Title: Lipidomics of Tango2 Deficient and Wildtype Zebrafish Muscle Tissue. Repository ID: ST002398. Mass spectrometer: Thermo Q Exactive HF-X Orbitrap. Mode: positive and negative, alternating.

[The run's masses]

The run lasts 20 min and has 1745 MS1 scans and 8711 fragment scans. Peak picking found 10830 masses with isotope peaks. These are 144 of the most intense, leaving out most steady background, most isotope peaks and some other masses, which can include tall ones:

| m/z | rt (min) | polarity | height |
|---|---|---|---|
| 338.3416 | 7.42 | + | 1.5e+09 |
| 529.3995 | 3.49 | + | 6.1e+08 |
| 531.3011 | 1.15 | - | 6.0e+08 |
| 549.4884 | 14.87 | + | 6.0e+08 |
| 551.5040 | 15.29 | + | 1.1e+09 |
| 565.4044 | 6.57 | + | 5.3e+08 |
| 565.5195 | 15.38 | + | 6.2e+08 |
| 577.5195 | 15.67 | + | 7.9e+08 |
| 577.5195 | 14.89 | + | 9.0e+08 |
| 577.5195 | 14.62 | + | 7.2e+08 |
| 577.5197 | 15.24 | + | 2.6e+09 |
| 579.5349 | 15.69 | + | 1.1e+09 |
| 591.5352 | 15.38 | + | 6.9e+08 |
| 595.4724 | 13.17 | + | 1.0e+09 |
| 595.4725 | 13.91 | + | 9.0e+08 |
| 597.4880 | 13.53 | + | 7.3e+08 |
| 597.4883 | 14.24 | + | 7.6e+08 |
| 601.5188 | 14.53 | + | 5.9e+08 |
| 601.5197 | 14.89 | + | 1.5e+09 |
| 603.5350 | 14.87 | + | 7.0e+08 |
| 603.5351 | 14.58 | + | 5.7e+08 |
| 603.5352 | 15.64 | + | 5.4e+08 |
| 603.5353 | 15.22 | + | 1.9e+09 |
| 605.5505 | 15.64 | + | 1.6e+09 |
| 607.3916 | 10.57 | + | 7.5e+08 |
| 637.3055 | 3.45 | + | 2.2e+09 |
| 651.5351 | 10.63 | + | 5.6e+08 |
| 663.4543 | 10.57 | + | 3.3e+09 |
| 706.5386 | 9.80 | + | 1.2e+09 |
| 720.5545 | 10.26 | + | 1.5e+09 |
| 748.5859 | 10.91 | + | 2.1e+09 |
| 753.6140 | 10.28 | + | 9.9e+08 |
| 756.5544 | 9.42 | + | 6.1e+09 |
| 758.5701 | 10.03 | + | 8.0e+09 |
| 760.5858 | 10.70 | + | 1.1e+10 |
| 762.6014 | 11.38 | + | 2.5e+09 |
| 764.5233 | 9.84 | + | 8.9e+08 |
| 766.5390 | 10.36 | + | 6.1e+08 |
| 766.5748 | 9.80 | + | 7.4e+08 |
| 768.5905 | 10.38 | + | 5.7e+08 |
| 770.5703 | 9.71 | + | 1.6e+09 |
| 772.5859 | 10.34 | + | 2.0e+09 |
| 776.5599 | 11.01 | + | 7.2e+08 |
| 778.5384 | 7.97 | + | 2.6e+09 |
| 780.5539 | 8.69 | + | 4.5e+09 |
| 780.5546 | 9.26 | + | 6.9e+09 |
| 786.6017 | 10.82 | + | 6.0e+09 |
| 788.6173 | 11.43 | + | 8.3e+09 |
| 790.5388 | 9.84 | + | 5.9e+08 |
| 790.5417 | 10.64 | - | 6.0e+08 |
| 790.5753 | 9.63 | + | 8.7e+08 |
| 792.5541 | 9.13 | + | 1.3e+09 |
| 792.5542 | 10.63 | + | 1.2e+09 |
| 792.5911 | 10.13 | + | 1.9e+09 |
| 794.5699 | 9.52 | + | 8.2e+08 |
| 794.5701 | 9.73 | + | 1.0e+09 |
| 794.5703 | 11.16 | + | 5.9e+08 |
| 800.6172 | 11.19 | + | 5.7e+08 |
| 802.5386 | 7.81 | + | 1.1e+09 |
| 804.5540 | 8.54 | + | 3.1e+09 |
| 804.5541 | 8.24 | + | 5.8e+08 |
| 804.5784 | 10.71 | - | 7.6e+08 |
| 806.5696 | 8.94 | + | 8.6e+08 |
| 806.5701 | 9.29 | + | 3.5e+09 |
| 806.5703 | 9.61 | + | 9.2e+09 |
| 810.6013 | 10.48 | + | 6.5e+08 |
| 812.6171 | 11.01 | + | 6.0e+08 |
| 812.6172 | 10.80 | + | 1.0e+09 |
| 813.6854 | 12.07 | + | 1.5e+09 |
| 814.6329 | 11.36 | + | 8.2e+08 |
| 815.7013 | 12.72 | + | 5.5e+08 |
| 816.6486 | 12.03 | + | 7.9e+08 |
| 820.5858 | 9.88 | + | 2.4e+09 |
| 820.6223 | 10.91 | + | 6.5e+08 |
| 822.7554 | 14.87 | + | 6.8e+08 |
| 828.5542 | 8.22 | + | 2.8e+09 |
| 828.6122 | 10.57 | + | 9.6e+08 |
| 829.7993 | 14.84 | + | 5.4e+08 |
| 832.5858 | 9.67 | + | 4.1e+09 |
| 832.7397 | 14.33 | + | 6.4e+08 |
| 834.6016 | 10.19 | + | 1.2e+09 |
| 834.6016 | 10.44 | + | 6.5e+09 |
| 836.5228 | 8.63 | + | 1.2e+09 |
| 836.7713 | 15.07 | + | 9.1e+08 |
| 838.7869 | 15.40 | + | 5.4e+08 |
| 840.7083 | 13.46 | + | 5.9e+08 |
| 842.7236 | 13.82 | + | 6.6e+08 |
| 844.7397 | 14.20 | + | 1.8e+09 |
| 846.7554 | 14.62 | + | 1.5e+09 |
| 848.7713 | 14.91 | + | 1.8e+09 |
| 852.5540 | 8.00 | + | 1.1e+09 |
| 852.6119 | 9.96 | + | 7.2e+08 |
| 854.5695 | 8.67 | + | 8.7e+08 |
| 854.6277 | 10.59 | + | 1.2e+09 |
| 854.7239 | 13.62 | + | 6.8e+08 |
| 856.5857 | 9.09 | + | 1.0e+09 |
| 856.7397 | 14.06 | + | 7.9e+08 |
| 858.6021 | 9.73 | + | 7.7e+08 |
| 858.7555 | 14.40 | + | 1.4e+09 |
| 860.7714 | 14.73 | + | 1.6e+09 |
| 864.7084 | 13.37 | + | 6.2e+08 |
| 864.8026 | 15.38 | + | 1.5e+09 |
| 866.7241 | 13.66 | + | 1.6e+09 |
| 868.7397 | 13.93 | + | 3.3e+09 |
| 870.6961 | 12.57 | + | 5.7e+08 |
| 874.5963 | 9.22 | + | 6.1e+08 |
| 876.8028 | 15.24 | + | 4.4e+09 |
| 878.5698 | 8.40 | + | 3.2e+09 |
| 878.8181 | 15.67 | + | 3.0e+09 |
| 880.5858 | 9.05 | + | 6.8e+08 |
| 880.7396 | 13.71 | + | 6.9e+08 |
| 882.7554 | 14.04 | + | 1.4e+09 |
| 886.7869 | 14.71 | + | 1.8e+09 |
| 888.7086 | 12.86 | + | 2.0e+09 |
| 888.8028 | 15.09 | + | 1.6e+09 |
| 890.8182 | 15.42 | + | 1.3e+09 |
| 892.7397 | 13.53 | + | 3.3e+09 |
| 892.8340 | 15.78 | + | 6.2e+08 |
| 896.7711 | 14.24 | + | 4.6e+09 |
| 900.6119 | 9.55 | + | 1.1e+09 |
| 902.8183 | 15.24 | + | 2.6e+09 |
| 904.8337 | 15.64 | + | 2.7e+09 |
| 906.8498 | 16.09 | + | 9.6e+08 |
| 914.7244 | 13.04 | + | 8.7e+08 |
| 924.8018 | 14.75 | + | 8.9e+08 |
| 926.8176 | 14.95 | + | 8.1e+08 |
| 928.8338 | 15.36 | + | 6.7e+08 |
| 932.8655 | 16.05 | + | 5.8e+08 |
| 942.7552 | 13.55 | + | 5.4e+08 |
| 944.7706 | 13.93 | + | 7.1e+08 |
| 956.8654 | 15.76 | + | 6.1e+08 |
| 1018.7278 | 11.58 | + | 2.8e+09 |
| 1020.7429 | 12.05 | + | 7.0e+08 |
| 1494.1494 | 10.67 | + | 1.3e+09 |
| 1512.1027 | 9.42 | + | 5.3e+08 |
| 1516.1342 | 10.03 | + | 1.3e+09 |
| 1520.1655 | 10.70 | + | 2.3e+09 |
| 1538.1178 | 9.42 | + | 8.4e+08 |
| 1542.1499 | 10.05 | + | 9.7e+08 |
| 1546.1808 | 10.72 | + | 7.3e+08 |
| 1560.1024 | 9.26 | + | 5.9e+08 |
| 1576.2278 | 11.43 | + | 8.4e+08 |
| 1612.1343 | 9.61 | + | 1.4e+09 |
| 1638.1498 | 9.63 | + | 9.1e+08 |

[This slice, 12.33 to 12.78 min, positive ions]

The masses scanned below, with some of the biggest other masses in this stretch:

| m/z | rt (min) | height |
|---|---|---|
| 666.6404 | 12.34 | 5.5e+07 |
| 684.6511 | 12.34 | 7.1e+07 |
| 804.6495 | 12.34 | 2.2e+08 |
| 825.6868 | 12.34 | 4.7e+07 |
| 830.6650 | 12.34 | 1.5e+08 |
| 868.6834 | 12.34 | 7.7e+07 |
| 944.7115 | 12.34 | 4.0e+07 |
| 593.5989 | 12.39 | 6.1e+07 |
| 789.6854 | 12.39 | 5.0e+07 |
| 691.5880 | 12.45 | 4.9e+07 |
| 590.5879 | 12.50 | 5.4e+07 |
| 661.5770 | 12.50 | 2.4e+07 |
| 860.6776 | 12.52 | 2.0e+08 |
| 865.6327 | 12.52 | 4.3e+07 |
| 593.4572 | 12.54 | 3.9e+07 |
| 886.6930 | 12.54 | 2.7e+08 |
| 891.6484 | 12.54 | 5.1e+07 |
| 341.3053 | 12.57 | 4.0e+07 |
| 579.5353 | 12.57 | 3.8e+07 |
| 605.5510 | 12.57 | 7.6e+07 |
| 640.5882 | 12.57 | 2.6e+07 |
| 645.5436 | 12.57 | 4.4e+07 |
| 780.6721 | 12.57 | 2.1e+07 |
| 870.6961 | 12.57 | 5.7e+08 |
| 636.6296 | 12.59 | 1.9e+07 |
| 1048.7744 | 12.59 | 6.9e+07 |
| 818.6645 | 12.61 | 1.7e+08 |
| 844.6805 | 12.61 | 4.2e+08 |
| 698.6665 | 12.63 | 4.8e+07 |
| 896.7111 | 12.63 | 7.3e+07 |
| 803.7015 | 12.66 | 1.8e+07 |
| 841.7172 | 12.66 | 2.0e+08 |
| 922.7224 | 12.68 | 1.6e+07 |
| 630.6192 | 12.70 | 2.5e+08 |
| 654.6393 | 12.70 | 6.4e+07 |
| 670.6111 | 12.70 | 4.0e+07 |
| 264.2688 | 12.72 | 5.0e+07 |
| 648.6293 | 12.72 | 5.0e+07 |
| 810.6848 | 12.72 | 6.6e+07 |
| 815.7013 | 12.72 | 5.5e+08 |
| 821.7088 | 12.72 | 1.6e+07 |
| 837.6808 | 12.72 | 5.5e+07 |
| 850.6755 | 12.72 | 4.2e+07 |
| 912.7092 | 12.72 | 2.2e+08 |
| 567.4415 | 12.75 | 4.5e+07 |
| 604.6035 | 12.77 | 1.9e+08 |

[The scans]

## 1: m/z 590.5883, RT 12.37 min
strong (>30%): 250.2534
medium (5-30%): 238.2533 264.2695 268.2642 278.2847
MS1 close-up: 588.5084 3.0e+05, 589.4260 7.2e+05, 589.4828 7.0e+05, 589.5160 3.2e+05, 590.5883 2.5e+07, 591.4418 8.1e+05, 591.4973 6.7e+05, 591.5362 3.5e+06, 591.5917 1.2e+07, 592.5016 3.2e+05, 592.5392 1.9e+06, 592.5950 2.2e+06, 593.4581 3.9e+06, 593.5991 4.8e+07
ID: The ion is C39H76NO2+.
Assigned peaks: 278.2847: C19H36N+; 268.2642: C17H34NO+; 264.2695: C18H34N+; 250.2534: C17H32N+; 238.2533: C16H32N+

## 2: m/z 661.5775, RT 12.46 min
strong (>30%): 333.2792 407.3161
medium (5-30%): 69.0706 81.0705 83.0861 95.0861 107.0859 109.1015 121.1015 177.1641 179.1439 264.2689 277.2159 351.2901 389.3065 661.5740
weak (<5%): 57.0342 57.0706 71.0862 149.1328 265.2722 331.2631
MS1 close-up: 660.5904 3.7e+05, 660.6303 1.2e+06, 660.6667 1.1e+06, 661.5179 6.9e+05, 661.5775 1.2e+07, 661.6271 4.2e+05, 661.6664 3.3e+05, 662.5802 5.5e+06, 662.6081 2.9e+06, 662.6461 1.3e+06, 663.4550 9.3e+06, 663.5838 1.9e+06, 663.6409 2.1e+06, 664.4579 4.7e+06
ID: Best ion formula, uncertain: C42H77O5+.
Assigned peaks: 661.5740: C42H77O5+ precursor; 407.3161: C25H43O4+; 389.3065: C25H41O3+; 351.2901: C22H39O3+; 333.2792: C22H37O2+; 179.1439: C12H19O+; 177.1641: C13H21+; 149.1328: C11H17+; 121.1015: C9H13+; 109.1015: C8H13+; 107.0859: C8H11+; 95.0861: C7H11+; 83.0861: C6H11+; 81.0705: C6H9+; 71.0862: C5H11+; 69.0706: C5H9+; 57.0706: C4H9+; 57.0342: C3H5O+

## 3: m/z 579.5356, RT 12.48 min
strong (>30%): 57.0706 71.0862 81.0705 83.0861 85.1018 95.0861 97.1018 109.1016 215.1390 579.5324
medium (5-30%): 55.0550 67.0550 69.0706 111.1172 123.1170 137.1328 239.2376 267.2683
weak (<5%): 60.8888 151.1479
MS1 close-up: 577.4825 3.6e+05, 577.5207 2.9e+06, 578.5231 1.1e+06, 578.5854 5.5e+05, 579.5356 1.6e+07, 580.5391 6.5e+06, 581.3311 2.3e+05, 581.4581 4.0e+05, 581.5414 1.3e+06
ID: Precursor ion composition C37H71O4+; no structure assigned.
Assigned peaks: 579.5324: C37H71O4+ precursor; 239.2376: C16H31O+; 151.1479: C11H19+; 137.1328: C10H17+; 123.1170: C9H15+; 111.1172: C8H15+; 109.1016: C8H13+; 97.1018: C7H13+; 95.0861: C7H11+; 85.1018: C6H13+; 83.0861: C6H11+; 81.0705: C6H9+; 71.0862: C5H11+; 69.0706: C5H9+; 67.0550: C5H7+; 57.0706: C4H9+; 55.0550: C4H7+

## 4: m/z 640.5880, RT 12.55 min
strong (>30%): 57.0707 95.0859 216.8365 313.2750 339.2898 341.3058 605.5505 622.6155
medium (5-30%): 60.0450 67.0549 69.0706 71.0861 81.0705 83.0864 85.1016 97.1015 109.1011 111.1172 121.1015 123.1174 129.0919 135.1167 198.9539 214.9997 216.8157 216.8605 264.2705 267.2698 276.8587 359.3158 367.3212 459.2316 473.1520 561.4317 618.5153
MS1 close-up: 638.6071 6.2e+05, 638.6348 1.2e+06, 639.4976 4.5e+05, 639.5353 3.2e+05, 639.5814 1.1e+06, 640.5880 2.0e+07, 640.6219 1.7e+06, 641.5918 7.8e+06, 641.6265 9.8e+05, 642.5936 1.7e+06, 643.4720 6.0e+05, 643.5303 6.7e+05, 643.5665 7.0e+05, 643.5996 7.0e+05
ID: The ion is C39H78NO5+.
Assigned peaks: 367.3212: C23H43O3+; 341.3058: C21H41O3+; 339.2898: C21H39O3+; 313.2750: C19H37O3+; 267.2698: C18H35O+; 264.2705: C18H34N+; 135.1167: C10H15+; 129.0919: C7H13O2+; 123.1174: C9H15+; 121.1015: C9H13+; 111.1172: C8H15+; 109.1011: C8H13+; 97.1015: C7H13+; 95.0859: C7H11+; 85.1016: C6H13+; 83.0864: C6H11+; 81.0705: C6H9+; 71.0861: C5H11+; 69.0706: C5H9+; 67.0549: C5H7+; 57.0707: C4H9+

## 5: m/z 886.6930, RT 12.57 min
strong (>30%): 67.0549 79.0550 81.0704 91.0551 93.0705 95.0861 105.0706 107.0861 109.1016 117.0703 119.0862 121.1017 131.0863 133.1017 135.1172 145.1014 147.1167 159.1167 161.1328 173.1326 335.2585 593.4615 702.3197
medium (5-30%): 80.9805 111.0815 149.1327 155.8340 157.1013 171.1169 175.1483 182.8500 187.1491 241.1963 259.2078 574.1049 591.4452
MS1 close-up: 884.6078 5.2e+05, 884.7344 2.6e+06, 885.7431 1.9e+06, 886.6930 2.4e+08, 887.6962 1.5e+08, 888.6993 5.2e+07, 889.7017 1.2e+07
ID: The ion is C57H92NO6+.
Assigned peaks: 593.4615: C42H59NO+•; 591.4452: C39H59O4+; 335.2585: C21H35O3+; 241.1963: C18H25+; 187.1491: C14H19+; 175.1483: C13H19+; 173.1326: C13H17+; 171.1169: C13H15+; 161.1328: C12H17+; 159.1167: C12H15+; 157.1013: C12H13+; 149.1327: C11H17+; 147.1167: C11H15+; 145.1014: C11H13+; 135.1172: C10H15+; 133.1017: C10H13+; 131.0863: C10H11+; 121.1017: C9H13+; 119.0862: C9H11+; 117.0703: C9H9+; 111.0815: C7H11O+; 109.1016: C8H13+; 107.0861: C8H11+; 105.0706: C8H9+; 95.0861: C7H11+; 93.0705: C7H9+; 91.0551: C7H7+; 81.0704: C6H9+; 79.0550: C6H7+; 67.0549: C5H7+

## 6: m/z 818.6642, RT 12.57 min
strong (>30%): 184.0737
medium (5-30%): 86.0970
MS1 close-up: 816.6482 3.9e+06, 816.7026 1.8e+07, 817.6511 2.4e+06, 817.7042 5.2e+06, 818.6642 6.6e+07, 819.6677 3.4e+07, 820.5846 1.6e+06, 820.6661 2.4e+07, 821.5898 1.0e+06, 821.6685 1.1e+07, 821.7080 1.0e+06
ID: Ion C46H93NO8P+, likely [M+H]+ of C46H92NO8P; structure open.
Assigned peaks: 184.0737: C5H15NO4P+; 86.0970: C5H12N+

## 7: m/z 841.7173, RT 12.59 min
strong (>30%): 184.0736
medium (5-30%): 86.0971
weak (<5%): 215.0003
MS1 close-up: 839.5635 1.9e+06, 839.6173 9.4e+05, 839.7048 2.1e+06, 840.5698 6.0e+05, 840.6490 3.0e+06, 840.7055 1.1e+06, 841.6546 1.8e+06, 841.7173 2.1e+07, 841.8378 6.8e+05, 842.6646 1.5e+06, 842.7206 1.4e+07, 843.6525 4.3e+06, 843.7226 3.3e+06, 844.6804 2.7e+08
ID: [M+H]+ of SM 44:2;O2, C49H97N2O6P.
Assigned peaks: 184.0736: C5H15NO4P+; 86.0971: C5H12N+

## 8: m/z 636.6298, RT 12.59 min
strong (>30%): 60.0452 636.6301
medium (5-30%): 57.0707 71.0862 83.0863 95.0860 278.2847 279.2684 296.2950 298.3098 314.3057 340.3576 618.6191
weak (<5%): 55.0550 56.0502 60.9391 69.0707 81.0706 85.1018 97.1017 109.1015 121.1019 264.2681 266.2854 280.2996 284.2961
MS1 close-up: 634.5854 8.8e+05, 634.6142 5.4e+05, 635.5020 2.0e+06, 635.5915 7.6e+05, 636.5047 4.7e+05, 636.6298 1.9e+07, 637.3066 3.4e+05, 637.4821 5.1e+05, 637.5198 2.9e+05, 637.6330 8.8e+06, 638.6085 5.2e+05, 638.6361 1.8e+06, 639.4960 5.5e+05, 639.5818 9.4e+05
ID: The ion is C41H82NO3+.
Assigned peaks: 636.6301: C41H82NO3+ precursor; 618.6191: C41H80NO2+ (H2O lost); 314.3057: C19H40NO2+; 296.2950: C19H38NO+; 284.2961: C18H38NO+; 279.2684: C19H35O+; 278.2847: C19H36N+; 266.2854: C18H36N+; 121.1019: C9H13+; 109.1015: C8H13+; 97.1017: C7H13+; 95.0860: C7H11+; 85.1018: C6H13+; 83.0863: C6H11+; 81.0706: C6H9+; 71.0862: C5H11+; 69.0707: C5H9+; 60.0452: C2H6NO+; 57.0707: C4H9+; 56.0502: C3H6N+; 55.0550: C4H7+

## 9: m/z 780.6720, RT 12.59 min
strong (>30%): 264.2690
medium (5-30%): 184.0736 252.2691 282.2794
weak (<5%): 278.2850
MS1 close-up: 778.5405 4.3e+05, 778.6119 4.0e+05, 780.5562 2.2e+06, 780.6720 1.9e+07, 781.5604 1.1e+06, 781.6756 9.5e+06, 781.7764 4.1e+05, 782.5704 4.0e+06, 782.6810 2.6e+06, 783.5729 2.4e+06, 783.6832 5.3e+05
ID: Ion C47H90NO7+, likely [M+H-H2O]+ of C47H91NO8; structure open.
Assigned peaks: 282.2794: C18H36NO+; 278.2850: C19H36N+; 264.2690: C18H34N+; 252.2691: C17H34N+

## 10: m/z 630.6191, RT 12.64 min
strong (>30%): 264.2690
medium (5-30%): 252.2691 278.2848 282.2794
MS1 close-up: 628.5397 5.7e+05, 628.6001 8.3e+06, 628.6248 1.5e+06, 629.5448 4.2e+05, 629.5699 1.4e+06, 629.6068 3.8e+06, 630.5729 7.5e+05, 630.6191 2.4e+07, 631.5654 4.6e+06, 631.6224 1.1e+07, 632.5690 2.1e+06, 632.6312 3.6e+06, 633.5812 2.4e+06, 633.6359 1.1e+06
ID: The ion is C42H80NO2+.
Assigned peaks: 282.2794: C18H36NO+; 278.2848: C19H36N+; 264.2690: C18H34N+; 252.2691: C17H34N+

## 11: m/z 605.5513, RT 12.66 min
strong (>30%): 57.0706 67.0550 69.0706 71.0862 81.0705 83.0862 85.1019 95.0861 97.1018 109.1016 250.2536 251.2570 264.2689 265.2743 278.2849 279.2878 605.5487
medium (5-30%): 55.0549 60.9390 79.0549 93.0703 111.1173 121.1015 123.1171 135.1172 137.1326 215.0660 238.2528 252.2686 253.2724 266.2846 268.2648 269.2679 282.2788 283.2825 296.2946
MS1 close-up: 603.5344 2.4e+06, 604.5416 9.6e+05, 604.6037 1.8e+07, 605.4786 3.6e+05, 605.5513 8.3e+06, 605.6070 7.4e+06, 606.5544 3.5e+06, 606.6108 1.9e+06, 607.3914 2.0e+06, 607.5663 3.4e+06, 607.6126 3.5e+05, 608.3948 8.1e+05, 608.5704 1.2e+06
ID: Small ions: 137.1326 C10H17+, 135.1172 C10H15+, 123.1171 C9H15+, 121.1015 C9H13+, 111.1173 C8H15+, 109.1016 C8H13+, 97.1018 C7H13+, 95.0861 C7H11+, 93.0703 C7H9+, 85.1019 C6H13+, 83.0862 C6H11+, 81.0705 C6H9+, 79.0549 C6H7+, 71.0862 C5H11+, 69.0706 C5H9+, 67.0550 C5H7+, 57.0706 C4H9+, 55.0549 C4H7+.

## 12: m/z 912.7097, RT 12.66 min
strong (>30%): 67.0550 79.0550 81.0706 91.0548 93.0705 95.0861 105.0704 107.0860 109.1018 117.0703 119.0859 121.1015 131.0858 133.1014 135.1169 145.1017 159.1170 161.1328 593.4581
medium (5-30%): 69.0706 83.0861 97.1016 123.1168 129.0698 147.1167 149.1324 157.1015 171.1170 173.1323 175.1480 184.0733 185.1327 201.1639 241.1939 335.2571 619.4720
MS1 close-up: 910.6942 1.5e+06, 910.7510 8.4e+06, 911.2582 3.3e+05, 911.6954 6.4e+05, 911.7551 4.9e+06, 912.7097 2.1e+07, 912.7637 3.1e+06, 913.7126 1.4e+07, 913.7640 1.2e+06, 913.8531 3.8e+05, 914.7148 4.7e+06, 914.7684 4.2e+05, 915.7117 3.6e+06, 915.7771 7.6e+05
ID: Best ion formula, uncertain: C59H94NO6+.
Assigned peaks: 593.4581: C39H61O4+; 201.1639: C15H21+; 185.1327: C14H17+; 175.1480: C13H19+; 173.1323: C13H17+; 171.1170: C13H15+; 161.1328: C12H17+; 159.1170: C12H15+; 157.1015: C12H13+; 149.1324: C11H17+; 147.1167: C11H15+; 145.1017: C11H13+; 135.1169: C10H15+; 133.1014: C10H13+; 131.0858: C10H11+; 129.0698: C10H9+; 123.1168: C9H15+; 121.1015: C9H13+; 119.0859: C9H11+; 117.0703: C9H9+; 109.1018: C8H13+; 107.0860: C8H11+; 105.0704: C8H9+; 97.1016: C7H13+; 95.0861: C7H11+; 93.0705: C7H9+; 91.0548: C7H7+; 83.0861: C6H11+; 81.0706: C6H9+; 79.0550: C6H7+; 69.0706: C5H9+; 67.0550: C5H7+

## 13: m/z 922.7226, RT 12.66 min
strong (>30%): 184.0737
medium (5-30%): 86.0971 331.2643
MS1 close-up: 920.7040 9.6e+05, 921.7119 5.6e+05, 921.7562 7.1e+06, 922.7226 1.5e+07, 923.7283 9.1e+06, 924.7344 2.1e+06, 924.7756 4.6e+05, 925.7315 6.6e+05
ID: [M+H]+ of PC 46:4, C54H100NO8P.
Assigned peaks: 331.2643: C22H35O2+; 184.0737: C5H15NO4P+; 86.0971: C5H12N+

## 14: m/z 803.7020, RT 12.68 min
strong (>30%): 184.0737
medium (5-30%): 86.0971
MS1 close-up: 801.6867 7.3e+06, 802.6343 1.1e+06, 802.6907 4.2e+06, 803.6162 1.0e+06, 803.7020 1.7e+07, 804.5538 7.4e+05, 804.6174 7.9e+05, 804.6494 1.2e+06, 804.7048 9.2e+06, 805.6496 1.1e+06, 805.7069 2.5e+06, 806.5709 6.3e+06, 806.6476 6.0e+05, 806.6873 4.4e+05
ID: Lipid: SM 41:0;O2 (C46H95N2O6P, [M+H]+).
Assigned peaks: 184.0737: C5H15NO4P+; 86.0971: C5H12N+

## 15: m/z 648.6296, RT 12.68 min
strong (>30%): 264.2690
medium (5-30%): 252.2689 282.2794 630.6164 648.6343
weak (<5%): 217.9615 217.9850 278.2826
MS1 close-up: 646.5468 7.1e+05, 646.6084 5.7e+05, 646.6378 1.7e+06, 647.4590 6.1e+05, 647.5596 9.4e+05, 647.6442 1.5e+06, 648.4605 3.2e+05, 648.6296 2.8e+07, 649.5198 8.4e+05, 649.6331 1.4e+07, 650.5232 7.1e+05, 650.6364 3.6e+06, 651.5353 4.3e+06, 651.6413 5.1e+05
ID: Fragments are those of a ceramide. Mass fits Cer 18:1;O2/24:1, C42H81NO3, as [M+H]+.
Assigned peaks: 648.6343: C42H82NO3+ precursor; 282.2794: C18H36NO+; 264.2690: C18H34N+; 252.2689: C17H34N+

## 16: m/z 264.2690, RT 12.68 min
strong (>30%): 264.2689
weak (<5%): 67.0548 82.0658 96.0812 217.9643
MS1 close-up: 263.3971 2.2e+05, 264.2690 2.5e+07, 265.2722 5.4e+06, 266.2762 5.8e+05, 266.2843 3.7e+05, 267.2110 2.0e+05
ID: The ion is C18H34N+.
Structure candidates for C18H33N [M+H]+, most likely first: 9% 2-methyl-3-tridecyl-1H-pyrrole, CCCCCCCCCCCCCc1cc[nH]c1C; 3% CCCCCCCCCCCCCc1c[nH]cc1C (in silico); 88% other
Assigned peaks: 264.2689: C18H34N+ precursor; 96.0812: C6H10N+; 82.0658: C5H8N+; 67.0548: C5H7+

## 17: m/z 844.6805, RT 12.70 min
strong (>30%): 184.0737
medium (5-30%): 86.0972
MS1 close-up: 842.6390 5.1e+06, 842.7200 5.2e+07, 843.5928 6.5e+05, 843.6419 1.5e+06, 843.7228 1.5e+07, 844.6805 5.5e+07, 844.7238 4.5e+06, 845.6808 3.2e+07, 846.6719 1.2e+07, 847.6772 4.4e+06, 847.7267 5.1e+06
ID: [M+H]+ of PC 40:1, C48H94NO8P (rule-based lipid annotation).
Assigned peaks: 184.0737: C5H15NO4P+; 86.0972: C5H12N+

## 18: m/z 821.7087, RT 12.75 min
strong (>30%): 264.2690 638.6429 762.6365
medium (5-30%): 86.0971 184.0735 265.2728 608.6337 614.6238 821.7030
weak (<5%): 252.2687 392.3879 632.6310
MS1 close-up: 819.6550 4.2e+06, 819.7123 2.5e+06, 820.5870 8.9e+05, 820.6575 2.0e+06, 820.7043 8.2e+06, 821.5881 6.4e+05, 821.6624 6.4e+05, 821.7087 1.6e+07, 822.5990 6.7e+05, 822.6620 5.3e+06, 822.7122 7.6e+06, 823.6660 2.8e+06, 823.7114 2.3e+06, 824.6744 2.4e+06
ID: Best ion formula, uncertain: C50H94NO7+. The selected precursor is its M+1 isotope peak.

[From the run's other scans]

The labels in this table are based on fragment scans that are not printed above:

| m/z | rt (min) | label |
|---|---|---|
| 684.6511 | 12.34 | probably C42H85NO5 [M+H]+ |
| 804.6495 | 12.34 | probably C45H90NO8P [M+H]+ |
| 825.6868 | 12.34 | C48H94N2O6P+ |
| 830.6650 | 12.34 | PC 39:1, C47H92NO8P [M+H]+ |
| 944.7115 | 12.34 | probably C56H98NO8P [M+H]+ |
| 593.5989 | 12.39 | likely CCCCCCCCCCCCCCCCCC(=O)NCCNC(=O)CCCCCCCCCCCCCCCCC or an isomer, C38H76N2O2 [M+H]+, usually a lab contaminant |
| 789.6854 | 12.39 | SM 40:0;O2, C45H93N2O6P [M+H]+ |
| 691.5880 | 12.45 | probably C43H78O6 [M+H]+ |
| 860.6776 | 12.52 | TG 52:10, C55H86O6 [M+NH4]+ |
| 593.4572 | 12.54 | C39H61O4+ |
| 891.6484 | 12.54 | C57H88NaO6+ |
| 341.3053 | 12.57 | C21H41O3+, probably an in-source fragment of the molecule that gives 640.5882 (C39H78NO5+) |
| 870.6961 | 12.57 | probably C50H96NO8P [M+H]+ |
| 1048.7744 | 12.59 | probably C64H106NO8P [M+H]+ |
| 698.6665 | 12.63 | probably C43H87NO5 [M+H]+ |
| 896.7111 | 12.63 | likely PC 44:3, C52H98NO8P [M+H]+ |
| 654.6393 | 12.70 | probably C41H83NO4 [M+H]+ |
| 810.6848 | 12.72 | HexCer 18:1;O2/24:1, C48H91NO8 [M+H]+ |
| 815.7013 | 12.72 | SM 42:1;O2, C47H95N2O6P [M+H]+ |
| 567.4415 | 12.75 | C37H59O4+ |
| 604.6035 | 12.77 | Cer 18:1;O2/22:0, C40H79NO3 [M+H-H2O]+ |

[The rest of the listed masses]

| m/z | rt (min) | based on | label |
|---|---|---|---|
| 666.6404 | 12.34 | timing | probably [M+H-H2O]+ of the molecule that gives 684.6511 (C42H85NO5) |
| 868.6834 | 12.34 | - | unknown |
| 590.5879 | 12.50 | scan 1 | C39H76NO2+ |
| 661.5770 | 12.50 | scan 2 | tentatively C42H77O5+ |
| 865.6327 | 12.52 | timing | probably [M+Na]+ of the molecule that gives 860.6776 (TG 52:10) |
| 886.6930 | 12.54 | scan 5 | C57H92NO6+ |
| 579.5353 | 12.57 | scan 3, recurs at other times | C37H71O4+ (perhaps background, or a peak's tail) |
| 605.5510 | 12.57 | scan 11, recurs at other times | unknown (perhaps background, or a peak's tail) |
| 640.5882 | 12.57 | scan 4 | C39H78NO5+ |
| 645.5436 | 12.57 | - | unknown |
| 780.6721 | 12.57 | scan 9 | probably C47H91NO8 [M+H-H2O]+ |
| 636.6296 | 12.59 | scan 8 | C41H82NO3+ |
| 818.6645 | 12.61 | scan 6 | probably C46H92NO8P [M+H]+ |
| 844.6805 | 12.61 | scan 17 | PC 40:1, C48H94NO8P [M+H]+ |
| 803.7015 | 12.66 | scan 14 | SM 41:0;O2, C46H95N2O6P [M+H]+ |
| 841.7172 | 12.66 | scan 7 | SM 44:2;O2, C49H97N2O6P [M+H]+ |
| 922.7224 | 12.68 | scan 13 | PC 46:4, C54H100NO8P [M+H]+ |
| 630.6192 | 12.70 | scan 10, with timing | probably [M+H-H2O]+ of the molecule that gives 648.6293 (Cer 18:1;O2/24:1) |
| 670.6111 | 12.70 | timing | probably [M+Na]+ of the molecule that gives 648.6293 (Cer 18:1;O2/24:1) |
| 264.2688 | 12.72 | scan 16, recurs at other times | C18H34N+ (perhaps background, or a peak's tail) |
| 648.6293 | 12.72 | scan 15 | Cer 18:1;O2/24:1, C42H81NO3 [M+H]+ |
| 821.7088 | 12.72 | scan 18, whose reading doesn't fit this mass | unknown |
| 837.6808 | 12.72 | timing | probably [M+Na]+ of the molecule that gives 815.7013 (SM 42:1;O2) |
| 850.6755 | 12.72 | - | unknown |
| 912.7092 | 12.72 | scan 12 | tentatively C59H94NO6+ |

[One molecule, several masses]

- At 12.34 min, 2 masses probably come from one molecule, C42H85NO5: 684.6511 [M+H]+ and 666.6404 [M+H-H2O]+.
- At 12.52 min, 2 masses probably come from one molecule, TG 52:10 (C55H86O6): 860.6776 [M+NH4]+ and 865.6327 [M+Na]+.
- At 12.72 min, 3 masses probably come from one molecule, Cer 18:1;O2/24:1 (C42H81NO3): 648.6293 [M+H]+, 670.6111 [M+Na]+ and 630.6192 [M+H-H2O]+.
- At 12.72 min, 2 masses probably come from one molecule, SM 42:1;O2 (C47H95N2O6P): 815.7013 [M+H]+ and 837.6808 [M+Na]+.